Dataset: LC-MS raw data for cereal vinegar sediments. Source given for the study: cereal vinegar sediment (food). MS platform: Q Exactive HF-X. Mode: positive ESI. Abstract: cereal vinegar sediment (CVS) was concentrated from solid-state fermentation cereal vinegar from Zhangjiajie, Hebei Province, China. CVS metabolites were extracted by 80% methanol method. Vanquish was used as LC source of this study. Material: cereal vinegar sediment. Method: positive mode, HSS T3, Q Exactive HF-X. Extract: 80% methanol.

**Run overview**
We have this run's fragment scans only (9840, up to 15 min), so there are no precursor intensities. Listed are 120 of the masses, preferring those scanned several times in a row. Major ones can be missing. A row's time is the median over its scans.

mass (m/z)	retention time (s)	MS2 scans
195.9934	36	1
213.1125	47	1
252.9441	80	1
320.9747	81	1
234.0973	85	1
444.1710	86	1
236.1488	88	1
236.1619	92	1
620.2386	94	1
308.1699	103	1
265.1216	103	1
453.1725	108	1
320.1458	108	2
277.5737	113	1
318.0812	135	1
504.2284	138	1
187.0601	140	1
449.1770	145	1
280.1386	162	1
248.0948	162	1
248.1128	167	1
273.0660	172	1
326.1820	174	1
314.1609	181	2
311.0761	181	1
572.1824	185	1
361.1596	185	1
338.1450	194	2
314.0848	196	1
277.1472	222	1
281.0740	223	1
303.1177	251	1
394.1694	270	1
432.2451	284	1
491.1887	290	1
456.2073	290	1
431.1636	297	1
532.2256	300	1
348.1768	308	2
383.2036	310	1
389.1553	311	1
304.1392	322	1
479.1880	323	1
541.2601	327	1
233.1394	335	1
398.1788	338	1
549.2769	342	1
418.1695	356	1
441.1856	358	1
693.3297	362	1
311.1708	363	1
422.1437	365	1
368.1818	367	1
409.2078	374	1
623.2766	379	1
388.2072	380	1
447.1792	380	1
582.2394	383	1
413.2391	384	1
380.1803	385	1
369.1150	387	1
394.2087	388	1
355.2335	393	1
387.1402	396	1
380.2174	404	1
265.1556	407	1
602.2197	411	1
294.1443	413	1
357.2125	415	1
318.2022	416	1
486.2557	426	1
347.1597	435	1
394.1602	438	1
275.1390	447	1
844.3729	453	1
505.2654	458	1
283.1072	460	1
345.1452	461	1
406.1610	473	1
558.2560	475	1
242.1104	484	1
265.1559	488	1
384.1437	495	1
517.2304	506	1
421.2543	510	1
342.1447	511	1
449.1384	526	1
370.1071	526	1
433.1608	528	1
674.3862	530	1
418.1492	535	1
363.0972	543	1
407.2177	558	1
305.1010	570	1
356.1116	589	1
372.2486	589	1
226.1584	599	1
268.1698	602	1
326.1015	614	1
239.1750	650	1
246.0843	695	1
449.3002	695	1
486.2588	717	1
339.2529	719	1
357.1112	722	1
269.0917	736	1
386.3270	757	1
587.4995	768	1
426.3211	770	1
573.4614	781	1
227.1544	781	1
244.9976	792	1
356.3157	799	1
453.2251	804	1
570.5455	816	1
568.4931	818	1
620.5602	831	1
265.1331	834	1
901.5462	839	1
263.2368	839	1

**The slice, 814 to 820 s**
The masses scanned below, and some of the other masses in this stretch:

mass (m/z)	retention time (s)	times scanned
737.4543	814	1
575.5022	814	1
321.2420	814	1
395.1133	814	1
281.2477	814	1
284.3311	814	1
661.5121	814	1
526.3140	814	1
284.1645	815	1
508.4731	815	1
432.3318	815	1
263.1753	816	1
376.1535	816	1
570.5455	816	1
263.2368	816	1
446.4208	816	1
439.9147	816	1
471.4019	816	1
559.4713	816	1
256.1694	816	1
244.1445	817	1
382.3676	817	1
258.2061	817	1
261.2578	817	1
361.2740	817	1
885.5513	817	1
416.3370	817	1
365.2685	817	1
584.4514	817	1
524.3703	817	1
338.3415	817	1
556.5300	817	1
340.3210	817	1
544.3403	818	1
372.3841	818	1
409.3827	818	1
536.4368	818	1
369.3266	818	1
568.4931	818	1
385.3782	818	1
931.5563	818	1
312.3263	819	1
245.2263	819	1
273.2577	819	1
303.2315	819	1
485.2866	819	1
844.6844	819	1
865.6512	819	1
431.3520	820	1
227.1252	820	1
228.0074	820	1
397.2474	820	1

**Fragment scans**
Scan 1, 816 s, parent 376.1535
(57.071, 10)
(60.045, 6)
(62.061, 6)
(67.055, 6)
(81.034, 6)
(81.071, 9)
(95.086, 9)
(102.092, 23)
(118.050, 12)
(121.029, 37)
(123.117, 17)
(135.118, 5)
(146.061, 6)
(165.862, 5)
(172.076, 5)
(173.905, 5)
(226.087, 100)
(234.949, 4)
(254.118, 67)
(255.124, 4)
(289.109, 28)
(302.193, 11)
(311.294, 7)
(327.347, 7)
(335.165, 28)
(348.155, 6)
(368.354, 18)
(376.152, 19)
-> Low-mass fragments fit 135.118 C10H15+, 123.117 C9H15+, 118.050 C4H8NO3+, 102.092 C5H12NO+, 95.086 C7H11+, 81.071 C6H9+, 81.034 C5H5O+, 62.061 C2H8NO+, 57.071 C4H9+. Tentative formulas, best first: C23H22NO4+ 0.39; C15H26N3O6S+ 0.18.

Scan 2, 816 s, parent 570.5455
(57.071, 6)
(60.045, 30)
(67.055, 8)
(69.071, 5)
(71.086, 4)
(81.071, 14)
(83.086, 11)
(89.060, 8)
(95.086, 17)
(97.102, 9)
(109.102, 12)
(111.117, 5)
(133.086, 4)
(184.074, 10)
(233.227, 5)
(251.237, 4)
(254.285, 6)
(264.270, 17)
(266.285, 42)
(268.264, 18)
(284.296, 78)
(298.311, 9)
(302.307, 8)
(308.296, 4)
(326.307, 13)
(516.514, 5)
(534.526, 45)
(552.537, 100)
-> C35H72NO4+; most likely C35H71NO4 as [M+H]+. No structure assigned. Confidence 0.97.
Annotated peaks:
m/z 552.537 C35H70NO3+
m/z 534.526 C35H68NO2+
m/z 326.307 C20H40NO2+
m/z 308.296 C20H38NO+
m/z 302.307 C18H40NO2+
m/z 298.311 C19H40NO+
m/z 284.296 C18H38NO+
m/z 268.264 C17H34NO+
m/z 266.285 C18H36N+
m/z 264.270 C18H34N+
m/z 254.285 C17H36N+
m/z 233.227 C17H29+
m/z 111.117 C8H15+
m/z 109.102 C8H13+
m/z 97.102 C7H13+
m/z 95.086 C7H11+
m/z 83.086 C6H11+
m/z 81.071 C6H9+
m/z 71.086 C5H11+
m/z 69.071 C5H9+
m/z 67.055 C5H7+
m/z 60.045 C2H6NO+
m/z 57.071 C4H9+

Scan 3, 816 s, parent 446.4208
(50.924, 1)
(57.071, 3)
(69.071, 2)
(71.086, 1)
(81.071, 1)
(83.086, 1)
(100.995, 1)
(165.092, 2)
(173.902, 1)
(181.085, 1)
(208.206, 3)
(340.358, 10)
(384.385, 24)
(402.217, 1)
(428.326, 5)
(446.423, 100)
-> Tentative composition C26H56NO4+. Confidence 0.55.
Annotated peaks:
m/z 446.423 precursor
m/z 384.385 C24H50NO2+
m/z 340.358 C22H46NO+
m/z 208.206 C14H26N+
m/z 83.086 C6H11+
m/z 81.071 C6H9+
m/z 71.086 C5H11+
m/z 69.071 C5H9+
m/z 57.071 C4H9+
Ranked candidates for C26H55NO4 [M+H]+:
0.26 CCCCCCCCCCCCCC(CCCCN)(C(C)OC(C)O)C(C)OC(C)O
0.06 CCCCCCCCCCCCCCCCCCN(CCOCCO)CCOCCO
0.03 2-[docosyl(2-hydroxyethoxy)amino]oxyethanol, CCCCCCCCCCCCCCCCCCCCCCN(OCCO)OCCO
0.65 not listed

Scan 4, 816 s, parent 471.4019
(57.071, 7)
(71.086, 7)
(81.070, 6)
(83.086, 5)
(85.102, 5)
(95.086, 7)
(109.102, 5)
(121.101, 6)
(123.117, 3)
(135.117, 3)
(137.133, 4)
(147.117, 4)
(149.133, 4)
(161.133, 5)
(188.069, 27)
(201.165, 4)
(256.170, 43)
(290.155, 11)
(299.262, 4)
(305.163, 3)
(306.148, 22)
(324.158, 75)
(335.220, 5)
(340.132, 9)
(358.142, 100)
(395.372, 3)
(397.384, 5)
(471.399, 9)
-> Low-mass fragments fit 161.133 C12H17+, 121.101 C9H13+, 95.086 C7H11+, 85.102 C6H13+, 83.086 C6H11+, 81.070 C6H9+, 71.086 C5H11+, 57.071 C4H9+.

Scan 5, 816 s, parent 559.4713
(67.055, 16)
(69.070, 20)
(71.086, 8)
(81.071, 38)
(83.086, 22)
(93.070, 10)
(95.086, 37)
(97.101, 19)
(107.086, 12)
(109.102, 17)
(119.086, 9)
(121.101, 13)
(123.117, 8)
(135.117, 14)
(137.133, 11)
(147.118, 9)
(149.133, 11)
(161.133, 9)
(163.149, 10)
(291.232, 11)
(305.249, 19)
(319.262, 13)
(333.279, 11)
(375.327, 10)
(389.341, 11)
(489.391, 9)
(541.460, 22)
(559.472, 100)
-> The ion is C36H63O4+. Confidence 0.98.
Annotated peaks:
m/z 559.472 precursor
m/z 375.327 C25H43O2+
m/z 305.249 C20H33O2+
m/z 291.232 C19H31O2+
m/z 163.149 C12H19+
m/z 161.133 C12H17+
m/z 149.133 C11H17+
m/z 147.118 C11H15+
m/z 137.133 C10H17+
m/z 135.117 C10H15+
m/z 123.117 C9H15+
m/z 121.101 C9H13+
m/z 119.086 C9H11+
m/z 109.102 C8H13+
m/z 107.086 C8H11+
m/z 97.101 C7H13+
m/z 95.086 C7H11+
m/z 93.070 C7H9+
m/z 83.086 C6H11+
m/z 81.071 C6H9+
m/z 71.086 C5H11+
m/z 69.070 C5H9+
m/z 67.055 C5H7+

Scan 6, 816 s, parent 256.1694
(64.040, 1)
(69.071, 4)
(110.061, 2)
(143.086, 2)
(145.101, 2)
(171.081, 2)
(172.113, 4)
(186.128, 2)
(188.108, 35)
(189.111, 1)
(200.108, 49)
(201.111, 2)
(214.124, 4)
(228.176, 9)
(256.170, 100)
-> The ion is C17H22NO+. Confidence 0.99.
Annotated peaks:
m/z 256.170 precursor
m/z 228.176 C16H22N+
m/z 214.124 C14H16NO+
m/z 200.108 C13H14NO+
m/z 188.108 C12H14NO+
m/z 172.113 C12H14N+
m/z 171.081 C12H11O+
m/z 145.101 C11H13+
m/z 110.061 C6H8NO+
m/z 69.071 C5H9+

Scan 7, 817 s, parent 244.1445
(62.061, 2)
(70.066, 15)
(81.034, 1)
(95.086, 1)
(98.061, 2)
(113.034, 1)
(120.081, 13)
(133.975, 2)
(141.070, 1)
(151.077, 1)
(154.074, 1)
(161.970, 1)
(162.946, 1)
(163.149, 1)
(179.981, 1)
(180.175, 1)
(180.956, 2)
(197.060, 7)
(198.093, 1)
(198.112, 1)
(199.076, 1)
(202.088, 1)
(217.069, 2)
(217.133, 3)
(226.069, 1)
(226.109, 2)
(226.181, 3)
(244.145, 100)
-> Tentative composition C14H18N3O+. Confidence 0.87.
Annotated peaks:
m/z 244.145 precursor
m/z 198.093 C13H12NO+
m/z 141.070 C11H9+
m/z 120.081 C8H10N+
m/z 98.061 C5H8NO+
m/z 95.086 C7H11+
m/z 81.034 C5H5O+
m/z 70.066 C4H8N+
m/z 62.061 C2H8NO+

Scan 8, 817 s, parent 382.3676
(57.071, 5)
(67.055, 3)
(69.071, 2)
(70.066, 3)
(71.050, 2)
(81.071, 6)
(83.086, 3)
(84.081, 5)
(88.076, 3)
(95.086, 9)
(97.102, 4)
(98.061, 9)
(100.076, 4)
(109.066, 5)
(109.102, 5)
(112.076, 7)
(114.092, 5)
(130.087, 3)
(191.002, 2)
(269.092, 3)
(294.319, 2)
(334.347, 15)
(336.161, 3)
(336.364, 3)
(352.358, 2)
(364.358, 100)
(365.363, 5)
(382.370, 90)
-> C24H48NO2+; most likely C24H47NO2 as [M+H]+. No structure assigned. Confidence 0.90.
Annotated peaks:
m/z 382.370 precursor
m/z 364.358 C24H46NO+
m/z 334.347 C23H44N+
m/z 114.092 C6H12NO+
m/z 112.076 C6H10NO+
m/z 109.102 C8H13+
m/z 109.066 C7H9O+
m/z 100.076 C5H10NO+
m/z 98.061 C5H8NO+
m/z 95.086 C7H11+
m/z 84.081 C5H10N+
m/z 81.071 C6H9+
m/z 57.071 C4H9+

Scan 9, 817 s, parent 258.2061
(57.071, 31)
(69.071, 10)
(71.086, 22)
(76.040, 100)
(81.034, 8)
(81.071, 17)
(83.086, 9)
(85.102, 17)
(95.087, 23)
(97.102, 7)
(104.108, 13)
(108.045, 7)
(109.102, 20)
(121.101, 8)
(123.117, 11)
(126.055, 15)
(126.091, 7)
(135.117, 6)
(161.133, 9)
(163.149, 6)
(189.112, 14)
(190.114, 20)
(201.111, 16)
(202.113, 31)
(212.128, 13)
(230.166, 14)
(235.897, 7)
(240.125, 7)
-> Likely N-Lauroylglycine, CCCCCCCCCCCC(=O)NCC(=O)O or a close isomer (C14H27NO3, [M+H]+). Confidence 0.78.
Annotated peaks:
m/z 163.149 C12H19+
m/z 161.133 C12H17+
m/z 135.117 C10H15+
m/z 126.091 C7H12NO+
m/z 126.055 C6H8NO2+
m/z 123.117 C9H15+
m/z 121.101 C9H13+
m/z 109.102 C8H13+
m/z 108.045 C6H6NO+
m/z 104.108 C5H14NO+
m/z 97.102 C7H13+
m/z 95.087 C7H11+
m/z 85.102 C6H13+
m/z 83.086 C6H11+
m/z 81.071 C6H9+
m/z 81.034 C5H5O+
m/z 76.040 C2H6NO2+
m/z 71.086 C5H11+
m/z 69.071 C5H9+
m/z 57.071 C4H9+

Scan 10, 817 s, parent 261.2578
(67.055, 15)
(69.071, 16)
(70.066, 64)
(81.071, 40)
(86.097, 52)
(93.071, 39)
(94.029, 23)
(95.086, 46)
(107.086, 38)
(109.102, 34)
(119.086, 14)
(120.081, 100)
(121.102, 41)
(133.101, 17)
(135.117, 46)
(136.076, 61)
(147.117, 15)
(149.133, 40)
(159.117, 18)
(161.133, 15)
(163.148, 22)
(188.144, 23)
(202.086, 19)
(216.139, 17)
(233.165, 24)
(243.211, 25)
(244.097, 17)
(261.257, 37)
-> Low-mass fragments fit 163.148 C12H19+, 161.133 C12H17+, 149.133 C11H17+, 147.117 C11H15+, 135.117 C10H15+, 133.101 C10H13+, 121.102 C9H13+, 119.086 C9H11+, 109.102 C8H13+, 107.086 C8H11+, 95.086 C7H11+, 93.071 C7H9+, 69.071 C5H9+, 67.055 C5H7+.

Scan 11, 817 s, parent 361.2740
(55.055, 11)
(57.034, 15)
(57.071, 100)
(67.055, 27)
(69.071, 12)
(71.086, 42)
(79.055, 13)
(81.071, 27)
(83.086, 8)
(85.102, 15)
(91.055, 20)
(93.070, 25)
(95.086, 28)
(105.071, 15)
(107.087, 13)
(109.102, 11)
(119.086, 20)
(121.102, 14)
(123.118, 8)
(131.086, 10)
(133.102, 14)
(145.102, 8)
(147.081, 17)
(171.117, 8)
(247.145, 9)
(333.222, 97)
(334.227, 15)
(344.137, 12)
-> The ion is C23H37O3+. Confidence 1.00.
Annotated peaks:
m/z 171.117 C13H15+
m/z 147.081 C10H11O+
m/z 145.102 C11H13+
m/z 133.102 C10H13+
m/z 131.086 C10H11+
m/z 123.118 C9H15+
m/z 121.102 C9H13+
m/z 119.086 C9H11+
m/z 109.102 C8H13+
m/z 107.087 C8H11+
m/z 105.071 C8H9+
m/z 95.086 C7H11+
m/z 93.070 C7H9+
m/z 91.055 C7H7+
m/z 85.102 C6H13+
m/z 83.086 C6H11+
m/z 81.071 C6H9+
m/z 79.055 C6H7+
m/z 71.086 C5H11+
m/z 69.071 C5H9+
m/z 67.055 C5H7+
m/z 57.071 C4H9+
m/z 57.034 C3H5O+
m/z 55.055 C4H7+

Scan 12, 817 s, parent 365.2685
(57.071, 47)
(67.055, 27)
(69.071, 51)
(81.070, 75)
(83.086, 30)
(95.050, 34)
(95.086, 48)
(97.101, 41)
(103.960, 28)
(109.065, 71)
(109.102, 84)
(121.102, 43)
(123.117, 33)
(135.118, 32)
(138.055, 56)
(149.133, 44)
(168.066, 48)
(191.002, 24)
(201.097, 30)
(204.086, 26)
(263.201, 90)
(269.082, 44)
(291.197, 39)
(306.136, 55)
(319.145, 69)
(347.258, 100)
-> Low-mass fragments fit 149.133 C11H17+, 135.118 C10H15+, 123.117 C9H15+, 121.102 C9H13+, 109.102 C8H13+, 109.065 C7H9O+, 97.101 C7H13+, 95.086 C7H11+, 95.050 C6H7O+, 83.086 C6H11+, 81.070 C6H9+, 69.071 C5H9+.

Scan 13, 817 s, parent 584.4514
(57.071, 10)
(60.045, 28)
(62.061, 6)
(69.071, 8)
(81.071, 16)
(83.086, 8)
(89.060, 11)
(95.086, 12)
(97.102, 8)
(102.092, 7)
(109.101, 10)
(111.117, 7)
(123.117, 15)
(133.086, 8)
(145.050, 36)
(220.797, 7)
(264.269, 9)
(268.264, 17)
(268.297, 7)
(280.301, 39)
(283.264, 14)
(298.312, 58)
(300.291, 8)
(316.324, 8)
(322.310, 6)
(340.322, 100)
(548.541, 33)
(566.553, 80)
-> Tentative composition C33H62NO7+. This spectrum alone may not be enough to confirm it. Confidence 0.55.
Annotated peaks:
m/z 340.322 C21H42NO2+
m/z 300.291 C18H38NO2+
m/z 298.312 C19H40NO+
m/z 283.264 C18H35O2+
m/z 280.301 C19H38N+
m/z 264.269 C18H34N+
m/z 145.050 C6H9O4+
m/z 123.117 C9H15+
m/z 111.117 C8H15+
m/z 109.101 C8H13+
m/z 97.102 C7H13+
m/z 95.086 C7H11+
m/z 83.086 C6H11+
m/z 81.071 C6H9+
m/z 69.071 C5H9+
m/z 57.071 C4H9+

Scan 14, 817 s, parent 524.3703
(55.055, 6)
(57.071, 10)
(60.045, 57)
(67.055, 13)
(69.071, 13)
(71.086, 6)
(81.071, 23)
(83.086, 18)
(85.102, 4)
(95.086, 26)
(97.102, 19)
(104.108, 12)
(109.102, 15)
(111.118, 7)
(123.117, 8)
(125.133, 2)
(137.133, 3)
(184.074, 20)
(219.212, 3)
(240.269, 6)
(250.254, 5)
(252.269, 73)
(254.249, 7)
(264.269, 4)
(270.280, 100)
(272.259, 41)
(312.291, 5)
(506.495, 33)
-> The ion is C26H55NO7P+. Confidence 0.96. Class: Glycerophospholipids.
Annotated peaks:
m/z 312.291 C19H38NO2+
m/z 272.259 C16H34NO2+
m/z 270.280 C17H36NO+
m/z 254.249 C16H32NO+
m/z 252.269 C17H34N+
m/z 250.254 C17H32N+
m/z 240.269 C16H34N+
m/z 184.074 C5H15NO4P+
m/z 123.117 C9H15+
m/z 111.118 C8H15+
m/z 109.102 C8H13+
m/z 104.108 C5H14NO+
m/z 97.102 C7H13+
m/z 95.086 C7H11+
m/z 83.086 C6H11+
m/z 81.071 C6H9+
m/z 71.086 C5H11+
m/z 69.071 C5H9+
m/z 67.055 C5H7+
m/z 60.045 C2H6NO+
m/z 57.071 C4H9+
m/z 55.055 C4H7+

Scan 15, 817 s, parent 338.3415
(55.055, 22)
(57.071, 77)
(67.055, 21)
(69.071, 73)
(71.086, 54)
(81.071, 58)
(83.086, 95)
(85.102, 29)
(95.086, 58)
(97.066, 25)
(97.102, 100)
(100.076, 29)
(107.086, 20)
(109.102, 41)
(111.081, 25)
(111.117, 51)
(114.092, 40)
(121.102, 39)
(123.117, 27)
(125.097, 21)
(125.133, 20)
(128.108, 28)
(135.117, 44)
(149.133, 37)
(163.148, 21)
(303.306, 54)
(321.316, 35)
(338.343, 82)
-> C22H44NO+; most likely C22H43NO as [M+H]+. No structure assigned. Confidence 0.96.
Annotated peaks:
m/z 338.343 precursor
m/z 321.316 C22H41O+
m/z 303.306 C22H39+
m/z 163.148 C12H19+
m/z 149.133 C11H17+
m/z 135.117 C10H15+
m/z 128.108 C7H14NO+
m/z 125.133 C9H17+
m/z 125.097 C8H13O+
m/z 123.117 C9H15+
m/z 121.102 C9H13+
m/z 114.092 C6H12NO+
m/z 111.117 C8H15+
m/z 111.081 C7H11O+
m/z 109.102 C8H13+
m/z 107.086 C8H11+
m/z 100.076 C5H10NO+
m/z 97.102 C7H13+
m/z 97.066 C6H9O+
m/z 95.086 C7H11+
m/z 85.102 C6H13+
m/z 83.086 C6H11+
m/z 81.071 C6H9+
m/z 71.086 C5H11+
m/z 69.071 C5H9+
m/z 67.055 C5H7+
m/z 57.071 C4H9+
m/z 55.055 C4H7+

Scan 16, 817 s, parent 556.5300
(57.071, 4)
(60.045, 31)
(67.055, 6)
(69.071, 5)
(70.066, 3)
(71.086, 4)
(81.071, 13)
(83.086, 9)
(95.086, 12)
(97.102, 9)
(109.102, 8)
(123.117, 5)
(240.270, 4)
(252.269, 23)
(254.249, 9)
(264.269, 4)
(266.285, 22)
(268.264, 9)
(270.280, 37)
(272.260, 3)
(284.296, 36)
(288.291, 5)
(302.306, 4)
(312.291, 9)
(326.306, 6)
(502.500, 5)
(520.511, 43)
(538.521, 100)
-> Probably Cer 34:0;O3, C34H69NO4, as [M+H]+. Confidence 0.88.
Annotated peaks:
m/z 538.521 C34H68NO3+
m/z 520.511 C34H66NO2+
m/z 502.500 C34H64NO+
m/z 326.306 C20H40NO2+
m/z 312.291 C19H38NO2+
m/z 288.291 C17H38NO2+
m/z 284.296 C18H38NO+
m/z 270.280 C17H36NO+
m/z 266.285 C18H36N+
m/z 254.249 C16H32NO+
m/z 252.269 C17H34N+
m/z 123.117 C9H15+
m/z 109.102 C8H13+
m/z 97.102 C7H13+
m/z 95.086 C7H11+
m/z 83.086 C6H11+
m/z 81.071 C6H9+
m/z 71.086 C5H11+
m/z 69.071 C5H9+
m/z 67.055 C5H7+
m/z 60.045 C2H6NO+
m/z 57.071 C4H9+

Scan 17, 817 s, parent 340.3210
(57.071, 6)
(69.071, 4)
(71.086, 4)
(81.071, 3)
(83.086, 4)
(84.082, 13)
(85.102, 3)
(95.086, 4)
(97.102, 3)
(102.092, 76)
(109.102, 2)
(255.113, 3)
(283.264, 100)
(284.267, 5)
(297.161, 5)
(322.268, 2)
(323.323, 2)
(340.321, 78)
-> The ion is C21H42NO2+. Confidence 0.97.
Annotated peaks:
m/z 340.321 precursor
m/z 283.264 C18H35O2+
m/z 102.092 C5H12NO+
m/z 84.082 C5H10N+
m/z 83.086 C6H11+
m/z 71.086 C5H11+
m/z 57.071 C4H9+

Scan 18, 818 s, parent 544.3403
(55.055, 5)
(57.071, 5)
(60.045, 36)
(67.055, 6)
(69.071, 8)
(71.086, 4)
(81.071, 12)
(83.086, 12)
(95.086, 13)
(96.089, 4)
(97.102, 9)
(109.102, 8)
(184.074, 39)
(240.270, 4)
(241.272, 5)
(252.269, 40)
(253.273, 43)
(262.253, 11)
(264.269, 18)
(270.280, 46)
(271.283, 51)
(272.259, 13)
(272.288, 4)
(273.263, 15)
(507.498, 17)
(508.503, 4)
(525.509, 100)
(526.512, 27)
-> The ion is C28H51NO7P+. A better scan would help confirm this. Some main peaks are unassigned, so the spectrum may be mixed.

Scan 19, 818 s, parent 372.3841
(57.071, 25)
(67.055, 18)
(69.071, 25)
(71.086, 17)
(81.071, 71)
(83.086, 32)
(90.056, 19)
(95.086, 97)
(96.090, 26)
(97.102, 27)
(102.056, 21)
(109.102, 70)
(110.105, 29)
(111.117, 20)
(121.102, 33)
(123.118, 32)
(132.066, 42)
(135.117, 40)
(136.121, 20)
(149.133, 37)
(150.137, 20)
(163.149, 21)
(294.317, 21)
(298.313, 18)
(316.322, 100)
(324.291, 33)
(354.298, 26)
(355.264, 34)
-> Mass differences fit C4H8 to 316.322. Tentative formulas, best first: C23H50NO2+ 0.57. If right, neutral C23H49NO2, [M+H]+. If C23H50NO2+: assigned ions: 316.322 C19H42NO2+, 294.317 C20H40N+, 163.149 C12H19+, 149.133 C11H17+, 135.117 C10H15+, 123.118 C9H15+, 121.102 C9H13+, 111.117 C8H15+, 109.102 C8H13+, 97.102 C7H13+, 95.086 C7H11+, 90.056 C3H8NO2+, 83.086 C6H11+, 81.071 C6H9+, 71.086 C5H11+, 69.071 C5H9+, 67.055 C5H7+, 57.071 C4H9+.

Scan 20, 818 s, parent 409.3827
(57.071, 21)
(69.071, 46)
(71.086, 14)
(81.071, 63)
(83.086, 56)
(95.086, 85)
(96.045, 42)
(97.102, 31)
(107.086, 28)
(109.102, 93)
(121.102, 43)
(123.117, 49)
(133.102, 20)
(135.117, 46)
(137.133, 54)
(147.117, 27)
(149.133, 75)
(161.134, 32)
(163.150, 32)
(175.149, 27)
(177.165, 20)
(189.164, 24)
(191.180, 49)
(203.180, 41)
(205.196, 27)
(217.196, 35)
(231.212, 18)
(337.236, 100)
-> The ion is C30H49+. Confidence 1.00.
Annotated peaks:
m/z 231.212 C17H27+
m/z 217.196 C16H25+
m/z 205.196 C15H25+
m/z 203.180 C15H23+
m/z 191.180 C14H23+
m/z 189.164 C14H21+
m/z 177.165 C13H21+
m/z 175.149 C13H19+
m/z 163.150 C12H19+
m/z 161.134 C12H17+
m/z 149.133 C11H17+
m/z 147.117 C11H15+
m/z 137.133 C10H17+
m/z 135.117 C10H15+
m/z 133.102 C10H13+
m/z 123.117 C9H15+
m/z 121.102 C9H13+
m/z 109.102 C8H13+
m/z 107.086 C8H11+
m/z 97.102 C7H13+
m/z 95.086 C7H11+
m/z 83.086 C6H11+
m/z 81.071 C6H9+
m/z 71.086 C5H11+
m/z 69.071 C5H9+
m/z 57.071 C4H9+

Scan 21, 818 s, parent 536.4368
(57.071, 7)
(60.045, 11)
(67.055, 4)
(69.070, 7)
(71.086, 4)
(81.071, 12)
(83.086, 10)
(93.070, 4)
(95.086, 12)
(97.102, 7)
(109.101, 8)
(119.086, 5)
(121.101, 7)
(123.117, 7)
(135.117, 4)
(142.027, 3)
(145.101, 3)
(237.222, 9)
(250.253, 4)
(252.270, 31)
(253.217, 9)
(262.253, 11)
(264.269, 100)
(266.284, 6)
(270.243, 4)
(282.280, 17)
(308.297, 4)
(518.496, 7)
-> Low-mass fragments fit 123.117 C9H15+, 121.101 C9H13+, 109.101 C8H13+, 97.102 C7H13+, 95.086 C7H11+, 83.086 C6H11+, 81.071 C6H9+, 69.070 C5H9+, 57.071 C4H9+.

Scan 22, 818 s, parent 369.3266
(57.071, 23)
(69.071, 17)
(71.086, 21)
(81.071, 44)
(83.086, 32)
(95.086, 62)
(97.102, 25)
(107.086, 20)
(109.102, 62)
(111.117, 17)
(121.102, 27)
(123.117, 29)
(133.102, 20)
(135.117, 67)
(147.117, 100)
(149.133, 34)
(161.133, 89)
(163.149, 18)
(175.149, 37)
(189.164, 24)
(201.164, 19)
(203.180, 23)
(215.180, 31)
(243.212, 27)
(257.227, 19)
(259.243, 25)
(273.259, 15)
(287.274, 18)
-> Low-mass fragments fit 163.149 C12H19+, 161.133 C12H17+, 149.133 C11H17+, 147.117 C11H15+, 135.117 C10H15+, 133.102 C10H13+, 123.117 C9H15+, 121.102 C9H13+, 111.117 C8H15+, 109.102 C8H13+, 107.086 C8H11+, 97.102 C7H13+, 95.086 C7H11+, 83.086 C6H11+, 81.071 C6H9+, 71.086 C5H11+, 69.071 C5H9+.

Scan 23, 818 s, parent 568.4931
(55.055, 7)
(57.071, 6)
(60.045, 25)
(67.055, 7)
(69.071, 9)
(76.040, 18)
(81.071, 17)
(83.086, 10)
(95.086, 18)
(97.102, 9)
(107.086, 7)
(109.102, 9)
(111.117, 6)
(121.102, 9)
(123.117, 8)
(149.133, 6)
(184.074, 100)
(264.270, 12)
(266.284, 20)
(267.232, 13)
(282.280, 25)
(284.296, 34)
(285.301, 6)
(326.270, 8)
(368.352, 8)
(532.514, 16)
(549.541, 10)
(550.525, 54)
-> Low-mass fragments fit 149.133 C11H17+, 123.117 C9H15+, 121.102 C9H13+, 111.117 C8H15+, 109.102 C8H13+, 107.086 C8H11+, 97.102 C7H13+, 95.086 C7H11+, 83.086 C6H11+, 81.071 C6H9+, 69.071 C5H9+, 67.055 C5H7+.

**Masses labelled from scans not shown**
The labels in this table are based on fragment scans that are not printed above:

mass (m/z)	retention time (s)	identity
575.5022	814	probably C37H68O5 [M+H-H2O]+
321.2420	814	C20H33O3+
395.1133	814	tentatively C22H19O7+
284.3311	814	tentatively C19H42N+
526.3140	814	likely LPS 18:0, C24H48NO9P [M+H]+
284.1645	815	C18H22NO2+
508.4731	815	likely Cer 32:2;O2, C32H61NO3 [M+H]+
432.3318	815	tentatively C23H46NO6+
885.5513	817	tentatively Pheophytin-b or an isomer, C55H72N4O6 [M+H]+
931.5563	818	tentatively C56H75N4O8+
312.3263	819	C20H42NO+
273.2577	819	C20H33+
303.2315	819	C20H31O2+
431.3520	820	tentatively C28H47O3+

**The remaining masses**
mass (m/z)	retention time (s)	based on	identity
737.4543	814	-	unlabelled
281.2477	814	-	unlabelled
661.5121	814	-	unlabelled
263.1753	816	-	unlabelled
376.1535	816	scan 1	unlabelled
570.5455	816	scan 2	probably C35H71NO4 [M+H]+
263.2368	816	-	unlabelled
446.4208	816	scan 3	tentatively C26H56NO4+
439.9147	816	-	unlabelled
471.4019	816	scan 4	unlabelled
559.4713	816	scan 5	C36H63O4+
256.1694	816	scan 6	C17H22NO+
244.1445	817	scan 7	tentatively C14H18N3O+
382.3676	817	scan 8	probably C24H47NO2 [M+H]+
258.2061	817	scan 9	likely N-Lauroylglycine or an isomer, C14H27NO3 [M+H]+
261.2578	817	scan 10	unlabelled
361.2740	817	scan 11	C23H37O3+
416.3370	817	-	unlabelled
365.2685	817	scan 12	unlabelled
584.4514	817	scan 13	tentatively C33H62NO7+
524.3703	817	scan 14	C26H55NO7P+
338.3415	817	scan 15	probably C22H43NO [M+H]+
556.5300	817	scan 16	likely Cer 34:0;O3, C34H69NO4 [M+H]+
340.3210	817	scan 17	C21H42NO2+
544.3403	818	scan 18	probably C28H51NO7P+ (the spectrum may be mixed)
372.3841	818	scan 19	unlabelled
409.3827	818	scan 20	C30H49+
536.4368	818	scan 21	unlabelled
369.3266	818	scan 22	unlabelled
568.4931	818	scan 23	unlabelled
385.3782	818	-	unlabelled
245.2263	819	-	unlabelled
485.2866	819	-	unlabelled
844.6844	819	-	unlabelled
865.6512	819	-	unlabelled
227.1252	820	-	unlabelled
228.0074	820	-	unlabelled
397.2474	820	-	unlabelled